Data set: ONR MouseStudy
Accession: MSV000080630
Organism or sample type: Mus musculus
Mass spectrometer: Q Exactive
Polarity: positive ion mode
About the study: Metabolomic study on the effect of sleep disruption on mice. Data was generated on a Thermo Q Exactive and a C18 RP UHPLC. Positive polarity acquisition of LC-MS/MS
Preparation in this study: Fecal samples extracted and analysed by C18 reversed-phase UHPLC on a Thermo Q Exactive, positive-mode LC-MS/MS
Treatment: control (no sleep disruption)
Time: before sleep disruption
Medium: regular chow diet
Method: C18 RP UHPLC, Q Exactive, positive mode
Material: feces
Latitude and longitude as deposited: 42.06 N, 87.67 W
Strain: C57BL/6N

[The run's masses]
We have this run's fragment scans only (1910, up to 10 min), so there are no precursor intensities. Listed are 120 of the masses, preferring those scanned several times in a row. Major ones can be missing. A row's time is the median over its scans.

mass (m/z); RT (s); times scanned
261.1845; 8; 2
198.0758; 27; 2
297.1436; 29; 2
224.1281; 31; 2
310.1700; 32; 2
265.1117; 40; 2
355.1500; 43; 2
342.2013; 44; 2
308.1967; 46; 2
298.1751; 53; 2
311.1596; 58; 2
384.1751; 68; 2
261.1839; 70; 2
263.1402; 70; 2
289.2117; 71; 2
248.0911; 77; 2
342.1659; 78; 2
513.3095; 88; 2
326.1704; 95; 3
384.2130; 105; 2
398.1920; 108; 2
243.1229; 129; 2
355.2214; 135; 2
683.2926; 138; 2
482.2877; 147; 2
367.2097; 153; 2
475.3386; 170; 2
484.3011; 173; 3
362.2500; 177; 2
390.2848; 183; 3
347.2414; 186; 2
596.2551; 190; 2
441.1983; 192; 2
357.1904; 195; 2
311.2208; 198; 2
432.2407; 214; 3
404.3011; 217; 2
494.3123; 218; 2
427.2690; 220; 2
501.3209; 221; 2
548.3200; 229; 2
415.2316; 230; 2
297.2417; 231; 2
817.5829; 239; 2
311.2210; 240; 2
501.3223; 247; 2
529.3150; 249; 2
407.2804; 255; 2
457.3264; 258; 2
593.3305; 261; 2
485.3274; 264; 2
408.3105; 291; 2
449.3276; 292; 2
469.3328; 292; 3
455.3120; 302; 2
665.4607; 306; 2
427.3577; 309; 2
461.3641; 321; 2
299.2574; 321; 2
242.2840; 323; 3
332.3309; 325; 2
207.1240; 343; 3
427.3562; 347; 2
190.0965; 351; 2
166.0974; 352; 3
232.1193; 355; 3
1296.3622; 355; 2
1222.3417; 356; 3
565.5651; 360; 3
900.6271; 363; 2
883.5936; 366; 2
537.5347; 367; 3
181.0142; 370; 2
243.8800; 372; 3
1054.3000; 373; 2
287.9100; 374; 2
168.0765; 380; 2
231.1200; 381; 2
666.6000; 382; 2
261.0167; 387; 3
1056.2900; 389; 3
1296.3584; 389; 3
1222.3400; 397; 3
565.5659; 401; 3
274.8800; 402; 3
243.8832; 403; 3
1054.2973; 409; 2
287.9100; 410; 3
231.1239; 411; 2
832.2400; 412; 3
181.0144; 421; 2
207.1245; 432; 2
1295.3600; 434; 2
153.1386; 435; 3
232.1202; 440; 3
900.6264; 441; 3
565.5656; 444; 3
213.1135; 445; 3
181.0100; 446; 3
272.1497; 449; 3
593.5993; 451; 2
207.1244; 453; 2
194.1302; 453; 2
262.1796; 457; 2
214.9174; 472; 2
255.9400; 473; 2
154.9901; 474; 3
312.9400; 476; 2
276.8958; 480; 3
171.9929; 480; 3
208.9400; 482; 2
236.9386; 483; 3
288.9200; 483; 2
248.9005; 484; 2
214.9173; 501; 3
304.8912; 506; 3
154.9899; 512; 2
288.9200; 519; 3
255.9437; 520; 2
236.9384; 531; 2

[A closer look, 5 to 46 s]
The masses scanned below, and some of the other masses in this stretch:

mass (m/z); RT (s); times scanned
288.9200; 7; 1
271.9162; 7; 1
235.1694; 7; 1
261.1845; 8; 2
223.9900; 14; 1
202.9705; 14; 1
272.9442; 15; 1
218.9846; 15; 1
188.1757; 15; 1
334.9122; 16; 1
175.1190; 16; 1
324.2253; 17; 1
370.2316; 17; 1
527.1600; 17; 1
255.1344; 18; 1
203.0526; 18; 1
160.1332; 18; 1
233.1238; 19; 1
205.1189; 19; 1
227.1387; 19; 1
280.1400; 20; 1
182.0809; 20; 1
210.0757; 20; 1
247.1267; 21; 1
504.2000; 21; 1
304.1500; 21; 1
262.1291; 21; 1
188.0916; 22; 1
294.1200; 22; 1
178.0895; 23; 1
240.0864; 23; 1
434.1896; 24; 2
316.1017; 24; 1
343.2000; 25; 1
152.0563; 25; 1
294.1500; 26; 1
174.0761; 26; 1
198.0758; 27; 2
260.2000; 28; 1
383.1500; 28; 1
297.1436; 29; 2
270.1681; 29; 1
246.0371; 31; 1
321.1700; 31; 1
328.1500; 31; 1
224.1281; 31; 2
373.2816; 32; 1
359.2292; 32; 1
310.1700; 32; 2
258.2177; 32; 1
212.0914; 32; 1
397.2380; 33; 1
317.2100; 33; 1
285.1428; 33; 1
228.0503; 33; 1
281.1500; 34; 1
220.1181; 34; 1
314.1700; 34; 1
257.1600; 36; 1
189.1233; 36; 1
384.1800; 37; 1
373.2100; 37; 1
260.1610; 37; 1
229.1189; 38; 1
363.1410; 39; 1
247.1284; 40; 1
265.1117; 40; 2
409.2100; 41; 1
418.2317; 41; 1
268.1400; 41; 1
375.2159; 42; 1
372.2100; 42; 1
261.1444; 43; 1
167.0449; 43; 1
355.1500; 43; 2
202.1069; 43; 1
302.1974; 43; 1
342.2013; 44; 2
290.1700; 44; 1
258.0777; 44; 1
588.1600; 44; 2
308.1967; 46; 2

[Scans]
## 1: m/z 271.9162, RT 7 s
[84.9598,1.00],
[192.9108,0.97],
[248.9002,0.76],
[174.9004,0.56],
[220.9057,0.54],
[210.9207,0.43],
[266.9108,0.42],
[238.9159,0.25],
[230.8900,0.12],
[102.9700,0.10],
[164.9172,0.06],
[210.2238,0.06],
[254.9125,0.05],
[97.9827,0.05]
Reads as inorganic or metal-containing ion.

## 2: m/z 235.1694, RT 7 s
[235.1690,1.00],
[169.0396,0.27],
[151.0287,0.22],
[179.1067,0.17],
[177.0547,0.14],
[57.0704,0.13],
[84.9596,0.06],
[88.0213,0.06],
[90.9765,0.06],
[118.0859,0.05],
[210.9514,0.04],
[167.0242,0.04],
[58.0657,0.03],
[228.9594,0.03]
Ion formula C15H23O2+; adduct and structure open.

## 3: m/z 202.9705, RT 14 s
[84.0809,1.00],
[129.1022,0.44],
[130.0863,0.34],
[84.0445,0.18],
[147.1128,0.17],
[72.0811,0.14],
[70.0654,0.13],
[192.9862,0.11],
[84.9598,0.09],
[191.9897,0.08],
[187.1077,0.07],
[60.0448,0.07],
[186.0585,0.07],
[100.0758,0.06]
Unknown.

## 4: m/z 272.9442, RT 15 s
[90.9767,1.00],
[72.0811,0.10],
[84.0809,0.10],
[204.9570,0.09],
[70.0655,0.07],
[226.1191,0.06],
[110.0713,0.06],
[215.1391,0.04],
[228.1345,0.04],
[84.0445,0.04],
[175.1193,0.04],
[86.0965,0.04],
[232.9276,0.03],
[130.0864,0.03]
Reads as inorganic or metal-containing ion. This scan alone may not settle the call.

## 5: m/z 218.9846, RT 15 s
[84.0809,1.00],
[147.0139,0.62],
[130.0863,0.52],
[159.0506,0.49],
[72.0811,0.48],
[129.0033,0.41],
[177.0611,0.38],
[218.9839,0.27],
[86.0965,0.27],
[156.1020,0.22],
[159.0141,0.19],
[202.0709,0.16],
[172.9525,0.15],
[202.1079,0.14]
Not annotated.

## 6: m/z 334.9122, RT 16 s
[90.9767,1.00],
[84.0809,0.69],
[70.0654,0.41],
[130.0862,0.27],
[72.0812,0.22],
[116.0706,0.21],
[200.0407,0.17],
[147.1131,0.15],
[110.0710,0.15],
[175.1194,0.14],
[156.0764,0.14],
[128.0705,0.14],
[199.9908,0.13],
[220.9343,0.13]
Fragments with one fitting formula: 116.0706 C5H10NO2+, 84.0809 C5H10N+, 72.0812 C4H10N+, 70.0654 C4H8N+. Possible markers: 84.0809 (lysine or pipecolate immonium), 70.0654 (proline immonium).

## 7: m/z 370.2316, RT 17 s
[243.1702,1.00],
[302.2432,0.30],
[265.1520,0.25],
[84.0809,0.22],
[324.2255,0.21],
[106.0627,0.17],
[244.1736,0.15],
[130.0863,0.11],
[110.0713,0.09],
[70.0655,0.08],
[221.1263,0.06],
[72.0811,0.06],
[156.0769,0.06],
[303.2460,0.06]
Neutral losses: CH2O2 to 324.2255. Fragments with one fitting formula: 84.0809 C5H10N+, 72.0811 C4H10N+, 70.0655 C4H8N+. Possible markers: 84.0809 (lysine or pipecolate immonium). Tentative formulas, best first: C18H32N3O5+, score 0.15.

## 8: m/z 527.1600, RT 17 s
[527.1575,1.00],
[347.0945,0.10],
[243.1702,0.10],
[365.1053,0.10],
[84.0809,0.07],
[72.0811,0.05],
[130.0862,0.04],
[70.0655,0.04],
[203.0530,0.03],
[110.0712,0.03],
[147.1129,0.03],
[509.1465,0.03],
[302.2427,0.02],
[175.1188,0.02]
Neutral losses: C6H10O5 to 365.1053, C6H12O6 to 347.0945, C12H20O10 to 203.0530. Fragments with one fitting formula: 84.0809 C5H10N+, 72.0811 C4H10N+, 70.0655 C4H8N+. Possible markers: 84.0809 (lysine or pipecolate immonium), 70.0655 (proline immonium). Tentative formulas, best first: C25H27N4O7S+, score 0.14.

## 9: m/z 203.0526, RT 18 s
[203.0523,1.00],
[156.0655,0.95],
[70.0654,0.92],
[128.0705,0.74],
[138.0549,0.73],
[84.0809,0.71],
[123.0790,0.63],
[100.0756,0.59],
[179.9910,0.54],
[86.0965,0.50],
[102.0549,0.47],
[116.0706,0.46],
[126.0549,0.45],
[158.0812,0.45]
No annotation.

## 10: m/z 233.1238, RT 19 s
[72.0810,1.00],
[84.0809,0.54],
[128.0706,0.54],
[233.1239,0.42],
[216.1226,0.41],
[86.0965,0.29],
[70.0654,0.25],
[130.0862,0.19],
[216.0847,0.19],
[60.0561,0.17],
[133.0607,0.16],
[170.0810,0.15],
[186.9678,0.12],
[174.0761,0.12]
Tentative composition C8H17N4O4+.
Peak assignments:
- 70.0654 C4H8N+
- 72.0810 C4H10N+
- 84.0809 C5H10N+
- 86.0965 C5H12N+
- 128.0706 C6H10NO2+
- 130.0862 C6H12NO2+
- 133.0607 C4H9N2O3+
- 174.0761 C7H12NO4+ loss of CH5N3
- 233.1239 precursor

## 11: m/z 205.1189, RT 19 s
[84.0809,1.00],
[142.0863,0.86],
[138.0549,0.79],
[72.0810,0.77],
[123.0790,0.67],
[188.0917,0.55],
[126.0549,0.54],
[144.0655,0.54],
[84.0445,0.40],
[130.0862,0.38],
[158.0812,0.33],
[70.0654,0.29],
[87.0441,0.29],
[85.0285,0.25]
Tentative composition C8H17N2O4+.
Peak assignments:
- 70.0654 C4H8N+
- 72.0810 C4H10N+
- 84.0445 C4H6NO+
- 84.0809 C5H10N+
- 85.0285 C4H5O2+
- 87.0441 C4H7O2+
- 126.0549 C6H8NO2+
- 130.0862 C6H12NO2+ loss of C2H5NO2
- 138.0549 C7H8NO2+
- 142.0863 C7H12NO2+ loss of CH5NO2
- 144.0655 C6H10NO3+ loss of C2H7NO
- 158.0812 C7H12NO3+ loss of CH5NO
- 188.0917 C8H14NO4+ loss of NH3

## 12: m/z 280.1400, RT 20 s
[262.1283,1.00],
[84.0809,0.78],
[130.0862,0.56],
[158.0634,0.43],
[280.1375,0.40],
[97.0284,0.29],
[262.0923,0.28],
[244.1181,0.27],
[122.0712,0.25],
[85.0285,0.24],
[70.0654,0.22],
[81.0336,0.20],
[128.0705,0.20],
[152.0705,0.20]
Ion C11H22NO7+, likely [M+H]+ of C11H21NO7; structure open. This scan alone may not settle the call.
Peak assignments:
- 70.0654 C4H8N+
- 81.0336 C5H5O+
- 84.0809 C5H10N+
- 85.0285 C4H5O2+
- 97.0284 C5H5O2+
- 128.0705 C6H10NO2+
- 130.0862 C6H12NO2+
- 152.0705 C8H10NO2+
- 244.1181 C11H18NO5+ loss of 2 H2O
- 262.1283 C11H20NO6+ loss of H2O
- 280.1375 precursor
Ranked candidates for C11H21NO7 [M+H]+:
- N-(1-Deoxy-1-fructosyl)valine, CC(C)C(NCC1(O)OC(CO)C(O)C1O)C(=O)O: 0.09
- CC(C)C(NCC(=O)C(O)C(O)C(O)CO)C(=O)O: 0.07
- N-(1-deoxy-fructopyranos-1-yl)-valine betaine, CC(C)C(NCC1(O)OCC(O)C(O)C1O)C(=O)O: 0.06
- other: 0.78

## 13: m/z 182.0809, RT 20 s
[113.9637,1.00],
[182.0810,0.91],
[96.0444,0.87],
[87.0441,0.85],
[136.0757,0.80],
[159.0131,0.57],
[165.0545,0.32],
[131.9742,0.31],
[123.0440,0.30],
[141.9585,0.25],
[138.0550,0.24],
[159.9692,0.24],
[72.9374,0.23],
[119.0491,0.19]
Tentative composition C9H12NO3+.
Peak assignments:
- 87.0441 C4H7O2+ loss of C5H5NO
- 96.0444 C5H6NO+ loss of C4H6O2
- 119.0491 C8H7O+ loss of CH5NO2
- 123.0440 C7H7O2+ loss of C2H5NO
- 136.0757 C8H10NO+ loss of CH2O2
- 138.0550 C7H8NO2+ loss of C2H4O
- 165.0545 C9H9O3+ loss of NH3
- 182.0810 precursor

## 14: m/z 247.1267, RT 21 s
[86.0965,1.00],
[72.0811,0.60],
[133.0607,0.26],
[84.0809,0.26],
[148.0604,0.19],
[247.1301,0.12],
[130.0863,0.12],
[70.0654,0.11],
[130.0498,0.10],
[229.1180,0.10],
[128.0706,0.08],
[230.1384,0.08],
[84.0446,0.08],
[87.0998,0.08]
Ion C10H19N2O5+, likely [M+H]+ of C10H18N2O5; structure open.
Peak assignments:
- 70.0654 C4H8N+
- 72.0811 C4H10N+
- 84.0446 C4H6NO+
- 84.0809 C5H10N+
- 86.0965 C5H12N+
- 128.0706 C6H10NO2+
- 130.0498 C5H8NO3+
- 130.0863 C6H12NO2+
- 133.0607 C4H9N2O3+
- 148.0604 C5H10NO4+ loss of C5H9NO
- 229.1180 C10H17N2O4+ loss of H2O
- 247.1301 precursor
Ranked candidates for C10H18N2O5 [M+H]+:
- Ile-Asp, CCC(C)C(N)C(=O)NC(CC(=O)O)C(=O)O: 0.13
- Leu-Asp, CC(C)CC(N)C(=O)NC(CC(=O)O)C(=O)O: 0.11
- Asp-Ile, CCC(C)C(NC(=O)C(N)CC(=O)O)C(=O)O: 0.07
- other: 0.69

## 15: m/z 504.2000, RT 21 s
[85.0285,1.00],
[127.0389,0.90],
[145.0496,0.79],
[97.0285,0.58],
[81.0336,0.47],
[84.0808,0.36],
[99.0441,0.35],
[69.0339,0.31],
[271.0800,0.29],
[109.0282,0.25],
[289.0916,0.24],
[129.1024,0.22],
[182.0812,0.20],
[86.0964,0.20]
Fragments with one fitting formula: 86.0964 C5H12N+, 85.0285 C4H5O2+, 84.0808 C5H10N+. Possible markers: 86.0964 (leucine or isoleucine immonium), 84.0808 (lysine or pipecolate immonium).

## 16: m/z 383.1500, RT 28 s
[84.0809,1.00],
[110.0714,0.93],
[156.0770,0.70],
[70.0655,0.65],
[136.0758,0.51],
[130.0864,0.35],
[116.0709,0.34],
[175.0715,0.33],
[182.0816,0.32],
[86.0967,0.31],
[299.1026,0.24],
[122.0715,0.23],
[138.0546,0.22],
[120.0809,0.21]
Fragments with one fitting formula: 120.0809 C8H10N+, 116.0709 C5H10NO2+, 86.0967 C5H12N+, 84.0809 C5H10N+, 70.0655 C4H8N+. Possible markers: 120.0809 (phenylalanine immonium), 86.0967 (leucine or isoleucine immonium), 84.0809 (lysine or pipecolate immonium).

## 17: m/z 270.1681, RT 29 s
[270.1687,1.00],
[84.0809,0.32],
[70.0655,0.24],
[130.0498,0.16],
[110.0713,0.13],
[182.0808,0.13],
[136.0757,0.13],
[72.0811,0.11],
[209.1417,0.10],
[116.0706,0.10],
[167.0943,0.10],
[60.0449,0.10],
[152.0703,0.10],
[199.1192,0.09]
Tentative composition C12H25NNaO4+. Another ion of the same compound would help confirm this.
Peak assignments:
- 60.0449 C2H6NO+
- 70.0655 C4H8N+
- 72.0811 C4H10N+
- 84.0809 C5H10N+
- 116.0706 C5H10NO2+
- 130.0498 C5H8NO3+
- 136.0757 C8H10NO+
- 270.1687 precursor

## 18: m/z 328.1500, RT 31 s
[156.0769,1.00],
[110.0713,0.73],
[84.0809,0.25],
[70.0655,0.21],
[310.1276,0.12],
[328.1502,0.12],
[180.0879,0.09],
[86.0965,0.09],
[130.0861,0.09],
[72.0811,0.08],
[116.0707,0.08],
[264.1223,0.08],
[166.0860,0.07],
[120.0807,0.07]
Tentative composition C14H22N3O6+.
Peak assignments:
- 70.0655 C4H8N+
- 72.0811 C4H10N+
- 84.0809 C5H10N+
- 86.0965 C5H12N+
- 110.0713 C5H8N3+
- 116.0707 C5H10NO2+
- 120.0807 C8H10N+
- 130.0861 C6H12NO2+
- 156.0769 C6H10N3O2+
- 166.0860 C9H12NO2+
- 180.0879 C6H14NO5+
- 328.1502 precursor

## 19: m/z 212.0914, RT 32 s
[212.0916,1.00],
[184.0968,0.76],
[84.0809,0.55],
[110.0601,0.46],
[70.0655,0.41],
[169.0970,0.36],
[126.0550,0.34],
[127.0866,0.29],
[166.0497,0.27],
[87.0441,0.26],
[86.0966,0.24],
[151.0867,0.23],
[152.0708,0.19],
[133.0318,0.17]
Tentative composition C10H14NO4+.
Peak assignments:
- 70.0655 C4H8N+
- 84.0809 C5H10N+
- 87.0441 C4H7O2+
- 110.0601 C6H8NO+
- 126.0550 C6H8NO2+ loss of C4H6O2
- 152.0708 C8H10NO2+ loss of C2H4O2
- 166.0497 C8H8NO3+ loss of C2H6O
- 184.0968 C9H14NO3+ loss of CO
- 212.0916 precursor

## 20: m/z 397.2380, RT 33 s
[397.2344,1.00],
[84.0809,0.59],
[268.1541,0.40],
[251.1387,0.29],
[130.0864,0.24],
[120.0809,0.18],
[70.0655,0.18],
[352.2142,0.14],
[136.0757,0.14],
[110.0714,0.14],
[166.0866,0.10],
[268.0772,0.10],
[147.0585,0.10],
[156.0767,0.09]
Fragments with one fitting formula: 120.0809 C8H10N+, 84.0809 C5H10N+, 70.0655 C4H8N+. Possible markers: 120.0809 (phenylalanine immonium), 84.0809 (lysine or pipecolate immonium), 70.0655 (proline immonium).

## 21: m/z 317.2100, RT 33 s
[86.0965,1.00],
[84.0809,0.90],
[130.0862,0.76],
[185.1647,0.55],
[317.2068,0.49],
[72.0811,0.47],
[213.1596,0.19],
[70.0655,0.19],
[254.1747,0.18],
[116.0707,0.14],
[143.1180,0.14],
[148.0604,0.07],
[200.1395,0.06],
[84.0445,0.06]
Ion C15H29N2O5+, likely [M+H]+ of C15H28N2O5; structure open.
Peak assignments:
- 70.0655 C4H8N+
- 72.0811 C4H10N+
- 84.0445 C4H6NO+
- 84.0809 C5H10N+
- 86.0965 C5H12N+
- 116.0707 C5H10NO2+
- 130.0862 C6H12NO2+
- 143.1180 C7H15N2O+
- 148.0604 C5H10NO4+
- 185.1647 C10H21N2O+
- 213.1596 C11H21N2O2+
- 254.1747 C14H24NO3+ loss of CH5NO2
- 317.2068 precursor
Ranked candidates for C15H28N2O5 [M+H]+:
- 9-[[(5S)-5-amino-5-carboxypentyl]amino]-9-oxononanoic acid, NC(CCCCNC(=O)CCCCCCCC(=O)O)C(=O)O: 0.07
- 9-[[(1S)-5-amino-1-carboxypentyl]amino]-9-oxononanoic acid, NCCCCC(NC(=O)CCCCCCCC(=O)O)C(=O)O (in silico): 0.05
- other: 0.88

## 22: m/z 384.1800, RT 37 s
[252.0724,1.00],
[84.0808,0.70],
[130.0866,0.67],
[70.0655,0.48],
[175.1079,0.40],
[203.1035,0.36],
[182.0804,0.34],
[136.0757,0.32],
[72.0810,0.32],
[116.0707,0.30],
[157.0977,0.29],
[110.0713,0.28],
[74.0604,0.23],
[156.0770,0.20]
[M+H]+ of C17H25N3O7; a weak lead is Thr-Thr-Tyr, CC(O)C(N)C(=O)NC(C(=O)NC(Cc1ccc(O)cc1)C(=O)O)C(C)O or something close to it.
Peak assignments:
- 70.0655 C4H8N+
- 72.0810 C4H10N+
- 74.0604 C3H8NO+
- 84.0808 C5H10N+
- 110.0713 C5H8N3+
- 116.0707 C5H10NO2+
- 130.0866 C6H12NO2+
- 136.0757 C8H10NO+
- 156.0770 C6H10N3O2+
- 157.0977 C7H13N2O2+
- 175.1079 C7H15N2O3+
- 182.0804 C9H12NO3+
- 203.1035 C8H15N2O4+
Ranked candidates for C17H25N3O7 [M+H]+:
- Thr-Thr-Tyr, CC(O)C(N)C(=O)NC(C(=O)NC(Cc1ccc(O)cc1)C(=O)O)C(C)O: 0.35
- other: 0.65

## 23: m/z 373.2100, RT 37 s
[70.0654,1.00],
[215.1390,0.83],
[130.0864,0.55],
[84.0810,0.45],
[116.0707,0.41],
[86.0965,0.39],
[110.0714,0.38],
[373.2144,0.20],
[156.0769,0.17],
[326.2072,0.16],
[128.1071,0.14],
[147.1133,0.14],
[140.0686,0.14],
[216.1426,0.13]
Tentative composition C16H29N4O6+.
Peak assignments:
- 70.0654 C4H8N+
- 84.0810 C5H10N+
- 86.0965 C5H12N+
- 110.0714 C5H8N3+
- 116.0707 C5H10NO2+
- 128.1071 C7H14NO+
- 130.0864 C6H12NO2+
- 147.1133 C6H15N2O2+
- 156.0769 C6H10N3O2+
- 215.1390 C10H19N2O3+

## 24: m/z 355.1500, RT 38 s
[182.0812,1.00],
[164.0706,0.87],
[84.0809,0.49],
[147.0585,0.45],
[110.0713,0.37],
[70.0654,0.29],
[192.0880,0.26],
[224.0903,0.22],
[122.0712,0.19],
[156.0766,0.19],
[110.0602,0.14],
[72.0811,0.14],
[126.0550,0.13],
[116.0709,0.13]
Ion C16H23N2O7+, likely [M+H]+ of C16H22N2O7; structure open. This scan alone may not settle the call.
Peak assignments:
- 70.0654 C4H8N+
- 72.0811 C4H10N+
- 84.0809 C5H10N+
- 110.0602 C6H8NO+
- 116.0709 C5H10NO2+
- 126.0550 C6H8NO2+
- 164.0706 C9H10NO2+
- 182.0812 C9H12NO3+
- 192.0880 C7H14NO5+
- 224.0903 C11H14NO4+

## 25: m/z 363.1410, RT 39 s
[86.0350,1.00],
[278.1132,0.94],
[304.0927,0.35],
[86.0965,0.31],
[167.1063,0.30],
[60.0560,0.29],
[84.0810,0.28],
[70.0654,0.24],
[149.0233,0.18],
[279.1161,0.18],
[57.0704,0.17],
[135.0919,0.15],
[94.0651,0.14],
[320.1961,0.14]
Fragments with one fitting formula: 94.0651 C6H8N+, 86.0965 C5H12N+, 84.0810 C5H10N+, 70.0654 C4H8N+, 57.0704 C4H9+. Possible markers: 86.0965 (leucine or isoleucine immonium), 84.0810 (lysine or pipecolate immonium), 70.0654 (proline immonium).

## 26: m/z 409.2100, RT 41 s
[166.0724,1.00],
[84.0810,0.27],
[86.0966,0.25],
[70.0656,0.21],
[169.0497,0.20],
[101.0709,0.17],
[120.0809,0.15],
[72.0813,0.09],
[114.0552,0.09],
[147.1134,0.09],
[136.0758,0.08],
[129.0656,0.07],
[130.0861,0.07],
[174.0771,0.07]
Fragments with one fitting formula: 120.0809 C8H10N+, 114.0552 C5H8NO2+, 101.0709 C4H9N2O+, 86.0966 C5H12N+, 84.0810 C5H10N+, 72.0813 C4H10N+, 70.0656 C4H8N+. Possible markers: 86.0966 (leucine or isoleucine immonium), 84.0810 (lysine or pipecolate immonium), 70.0656 (proline immonium). Tentative formulas, best first: C24H29N2O4+, score 0.08.

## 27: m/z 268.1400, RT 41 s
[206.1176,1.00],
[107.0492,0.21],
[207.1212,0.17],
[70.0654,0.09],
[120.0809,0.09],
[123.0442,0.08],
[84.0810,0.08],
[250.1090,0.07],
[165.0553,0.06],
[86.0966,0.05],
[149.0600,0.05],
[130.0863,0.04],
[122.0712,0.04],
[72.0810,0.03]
Fragments with one fitting formula: 120.0809 C8H10N+, 86.0966 C5H12N+, 84.0810 C5H10N+, 70.0654 C4H8N+.

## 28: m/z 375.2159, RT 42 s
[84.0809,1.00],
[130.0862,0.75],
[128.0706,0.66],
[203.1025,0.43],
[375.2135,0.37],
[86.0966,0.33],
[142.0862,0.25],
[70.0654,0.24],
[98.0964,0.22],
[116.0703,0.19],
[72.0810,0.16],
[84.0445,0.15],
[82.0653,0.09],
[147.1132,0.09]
Fragments with one fitting formula: 116.0703 C5H10NO2+, 98.0964 C6H12N+, 86.0966 C5H12N+, 84.0809 C5H10N+, 84.0445 C4H6NO+, 82.0653 C5H8N+, 72.0810 C4H10N+, 70.0654 C4H8N+. Possible markers: 86.0966 (leucine or isoleucine immonium), 84.0809 (lysine or pipecolate immonium), 84.0445 (glutamate or glutamine fragment).

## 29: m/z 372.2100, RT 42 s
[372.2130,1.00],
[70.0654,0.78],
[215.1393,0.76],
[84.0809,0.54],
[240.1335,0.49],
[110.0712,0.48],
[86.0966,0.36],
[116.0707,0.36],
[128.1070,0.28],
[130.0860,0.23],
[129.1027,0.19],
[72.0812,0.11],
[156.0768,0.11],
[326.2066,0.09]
Ion C17H30N3O6+, likely [M+H]+ of C17H29N3O6; structure open.
Peak assignments:
- 70.0654 C4H8N+
- 72.0812 C4H10N+
- 84.0809 C5H10N+
- 86.0966 C5H12N+
- 110.0712 C5H8N3+
- 116.0707 C5H10NO2+
- 128.1070 C7H14NO+
- 129.1027 C6H13N2O+
- 130.0860 C6H12NO2+
- 156.0768 C6H10N3O2+
- 215.1393 C10H19N2O3+
- 240.1335 C11H18N3O3+
- 326.2066 C16H28N3O4+ loss of CH2O2
- 372.2130 precursor

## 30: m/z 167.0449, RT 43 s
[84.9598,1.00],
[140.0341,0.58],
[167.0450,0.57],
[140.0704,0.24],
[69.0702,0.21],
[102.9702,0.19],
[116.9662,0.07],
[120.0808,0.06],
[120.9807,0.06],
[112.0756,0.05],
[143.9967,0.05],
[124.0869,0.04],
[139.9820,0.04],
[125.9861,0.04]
Ion C7H7N2O3+, likely [M+H]+ of C7H6N2O3; structure open. Much of the strong signal is not assigned to this ion.

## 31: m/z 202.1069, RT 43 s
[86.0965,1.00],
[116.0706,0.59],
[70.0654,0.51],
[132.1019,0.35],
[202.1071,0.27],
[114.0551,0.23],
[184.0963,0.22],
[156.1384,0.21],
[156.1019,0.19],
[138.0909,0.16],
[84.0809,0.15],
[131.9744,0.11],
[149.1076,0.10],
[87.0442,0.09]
Ion formula C9H16NO4+; adduct and structure open.
Peak assignments:
- 70.0654 C4H8N+
- 84.0809 C5H10N+
- 86.0965 C5H12N+
- 87.0442 C4H7O2+
- 114.0551 C5H8NO2+ loss of C4H8O2
- 116.0706 C5H10NO2+ loss of C4H6O2
- 132.1019 C6H14NO2+ loss of C3H2O2
- 138.0909 C8H12NO+ loss of CH2O2 + H2O
- 156.1019 C8H14NO2+ loss of CH2O2
- 184.0963 C9H14NO3+ loss of H2O
- 202.1071 precursor

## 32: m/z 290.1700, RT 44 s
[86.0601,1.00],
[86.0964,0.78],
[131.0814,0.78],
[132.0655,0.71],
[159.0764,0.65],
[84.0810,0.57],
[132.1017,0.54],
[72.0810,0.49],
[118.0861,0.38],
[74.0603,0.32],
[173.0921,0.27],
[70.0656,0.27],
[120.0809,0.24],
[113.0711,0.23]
Ion C12H24N3O5+, likely [M+H]+ of C12H23N3O5; structure open.
Peak assignments:
- 70.0656 C4H8N+
- 72.0810 C4H10N+
- 74.0603 C3H8NO+
- 84.0810 C5H10N+
- 86.0601 C4H8NO+
- 86.0964 C5H12N+
- 113.0711 C5H9N2O+
- 118.0861 C5H12NO2+
- 120.0809 C8H10N+
- 131.0814 C5H11N2O2+
- 132.0655 C5H10NO3+
- 132.1017 C6H14NO2+
- 159.0764 C6H11N2O3+
- 173.0921 C7H13N2O3+
Ranked candidates for C12H23N3O5 [M+H]+:
- Gly-Thr-Leu, CC(C)CC(NC(=O)C(NC(=O)CN)C(C)O)C(=O)O: 0.14
- Gly-Thr-Ile, CCC(C)C(NC(=O)C(NC(=O)CN)C(C)O)C(=O)O: 0.03
- other: 0.83

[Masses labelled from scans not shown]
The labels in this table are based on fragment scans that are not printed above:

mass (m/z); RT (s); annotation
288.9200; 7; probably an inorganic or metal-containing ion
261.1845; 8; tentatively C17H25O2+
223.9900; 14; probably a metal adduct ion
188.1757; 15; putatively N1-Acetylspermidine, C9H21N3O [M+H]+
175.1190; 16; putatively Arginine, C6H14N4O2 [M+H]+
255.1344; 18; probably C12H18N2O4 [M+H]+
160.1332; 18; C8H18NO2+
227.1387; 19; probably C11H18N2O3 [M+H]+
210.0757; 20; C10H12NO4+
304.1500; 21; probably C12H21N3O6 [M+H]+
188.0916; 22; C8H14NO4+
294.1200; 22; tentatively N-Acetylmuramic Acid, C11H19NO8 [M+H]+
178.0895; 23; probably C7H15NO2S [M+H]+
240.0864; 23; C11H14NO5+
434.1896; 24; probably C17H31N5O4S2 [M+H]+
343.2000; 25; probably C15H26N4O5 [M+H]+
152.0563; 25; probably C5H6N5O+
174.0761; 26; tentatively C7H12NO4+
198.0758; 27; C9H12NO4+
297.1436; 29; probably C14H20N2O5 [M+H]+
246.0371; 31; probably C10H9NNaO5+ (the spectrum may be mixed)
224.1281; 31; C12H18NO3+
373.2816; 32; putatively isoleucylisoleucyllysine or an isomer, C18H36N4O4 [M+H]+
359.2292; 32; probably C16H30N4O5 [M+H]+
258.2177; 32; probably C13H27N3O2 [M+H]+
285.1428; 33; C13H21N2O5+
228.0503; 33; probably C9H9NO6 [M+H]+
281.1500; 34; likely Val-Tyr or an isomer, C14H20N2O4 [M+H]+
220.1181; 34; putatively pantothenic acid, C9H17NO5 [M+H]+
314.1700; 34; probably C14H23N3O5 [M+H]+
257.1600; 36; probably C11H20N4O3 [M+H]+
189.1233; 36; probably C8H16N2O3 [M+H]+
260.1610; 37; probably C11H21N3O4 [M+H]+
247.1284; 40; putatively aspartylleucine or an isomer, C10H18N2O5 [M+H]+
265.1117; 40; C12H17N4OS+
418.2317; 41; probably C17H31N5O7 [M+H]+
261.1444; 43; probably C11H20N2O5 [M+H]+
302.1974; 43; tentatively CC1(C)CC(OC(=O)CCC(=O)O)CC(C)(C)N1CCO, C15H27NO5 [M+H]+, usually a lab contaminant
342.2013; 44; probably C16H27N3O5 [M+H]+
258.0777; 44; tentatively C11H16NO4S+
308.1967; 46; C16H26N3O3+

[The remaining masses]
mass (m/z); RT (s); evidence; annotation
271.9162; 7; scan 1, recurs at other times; probably an inorganic or metal-containing ion (perhaps background, or a peak's tail)
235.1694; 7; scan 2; probably C15H23O2+
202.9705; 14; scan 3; unknown
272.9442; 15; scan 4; probably an inorganic or metal-containing ion
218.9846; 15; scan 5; unknown
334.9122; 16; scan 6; unknown
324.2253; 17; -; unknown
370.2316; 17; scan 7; unknown
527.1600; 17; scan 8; unknown
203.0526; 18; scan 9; unknown
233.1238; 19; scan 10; tentatively C8H17N4O4+
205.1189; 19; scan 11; tentatively C8H17N2O4+
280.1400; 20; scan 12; probably C11H21NO7 [M+H]+
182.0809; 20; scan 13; tentatively C9H12NO3+
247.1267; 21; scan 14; probably C10H18N2O5 [M+H]+
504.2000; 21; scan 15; unknown
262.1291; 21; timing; probably [M+H-H2O]+ of the molecule that gives 280.1400 (C11H21NO7)
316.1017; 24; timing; probably [M+Na]+ of the molecule that gives 294.1200 (tentatively N-Acetylmuramic Acid)
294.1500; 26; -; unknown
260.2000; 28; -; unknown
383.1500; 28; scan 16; unknown
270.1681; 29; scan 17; tentatively C12H25NNaO4+
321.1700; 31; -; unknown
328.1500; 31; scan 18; tentatively C14H22N3O6+
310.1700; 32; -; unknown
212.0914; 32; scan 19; tentatively C10H14NO4+
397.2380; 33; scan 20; unknown
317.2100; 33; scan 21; probably C15H28N2O5 [M+H]+
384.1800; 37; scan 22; tentatively Thr-Thr-Tyr or an isomer, C17H25N3O7 [M+H]+
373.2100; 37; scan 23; tentatively C16H29N4O6+
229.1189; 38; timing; probably [M+H-H2O]+ of the molecule that gives 247.1284 (putatively aspartylleucine or an isomer)
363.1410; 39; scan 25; unknown
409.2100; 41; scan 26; unknown
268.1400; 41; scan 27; unknown
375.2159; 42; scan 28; unknown
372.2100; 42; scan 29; probably C17H29N3O6 [M+H]+
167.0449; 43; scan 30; probably C7H6N2O3 [M+H]+ (the spectrum may be mixed)
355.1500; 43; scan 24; probably C16H22N2O7 [M+H]+
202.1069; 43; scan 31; C9H16NO4+
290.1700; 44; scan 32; probably C12H23N3O5 [M+H]+
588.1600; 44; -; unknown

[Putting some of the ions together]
- At 20 s, 2 masses probably come from one molecule, C11H21NO7: 280.1400 [M+H]+ and 262.1291 [M+H-H2O]+.
- At 22 s, 2 masses probably come from one molecule, tentatively N-Acetylmuramic Acid (C11H19NO8): 294.1200 [M+H]+ and 316.1017 [M+Na]+.
- At 40 s, 2 masses probably come from one molecule, putatively aspartylleucine or an isomer (C10H18N2O5): 247.1284 [M+H]+ and 229.1189 [M+H-H2O]+.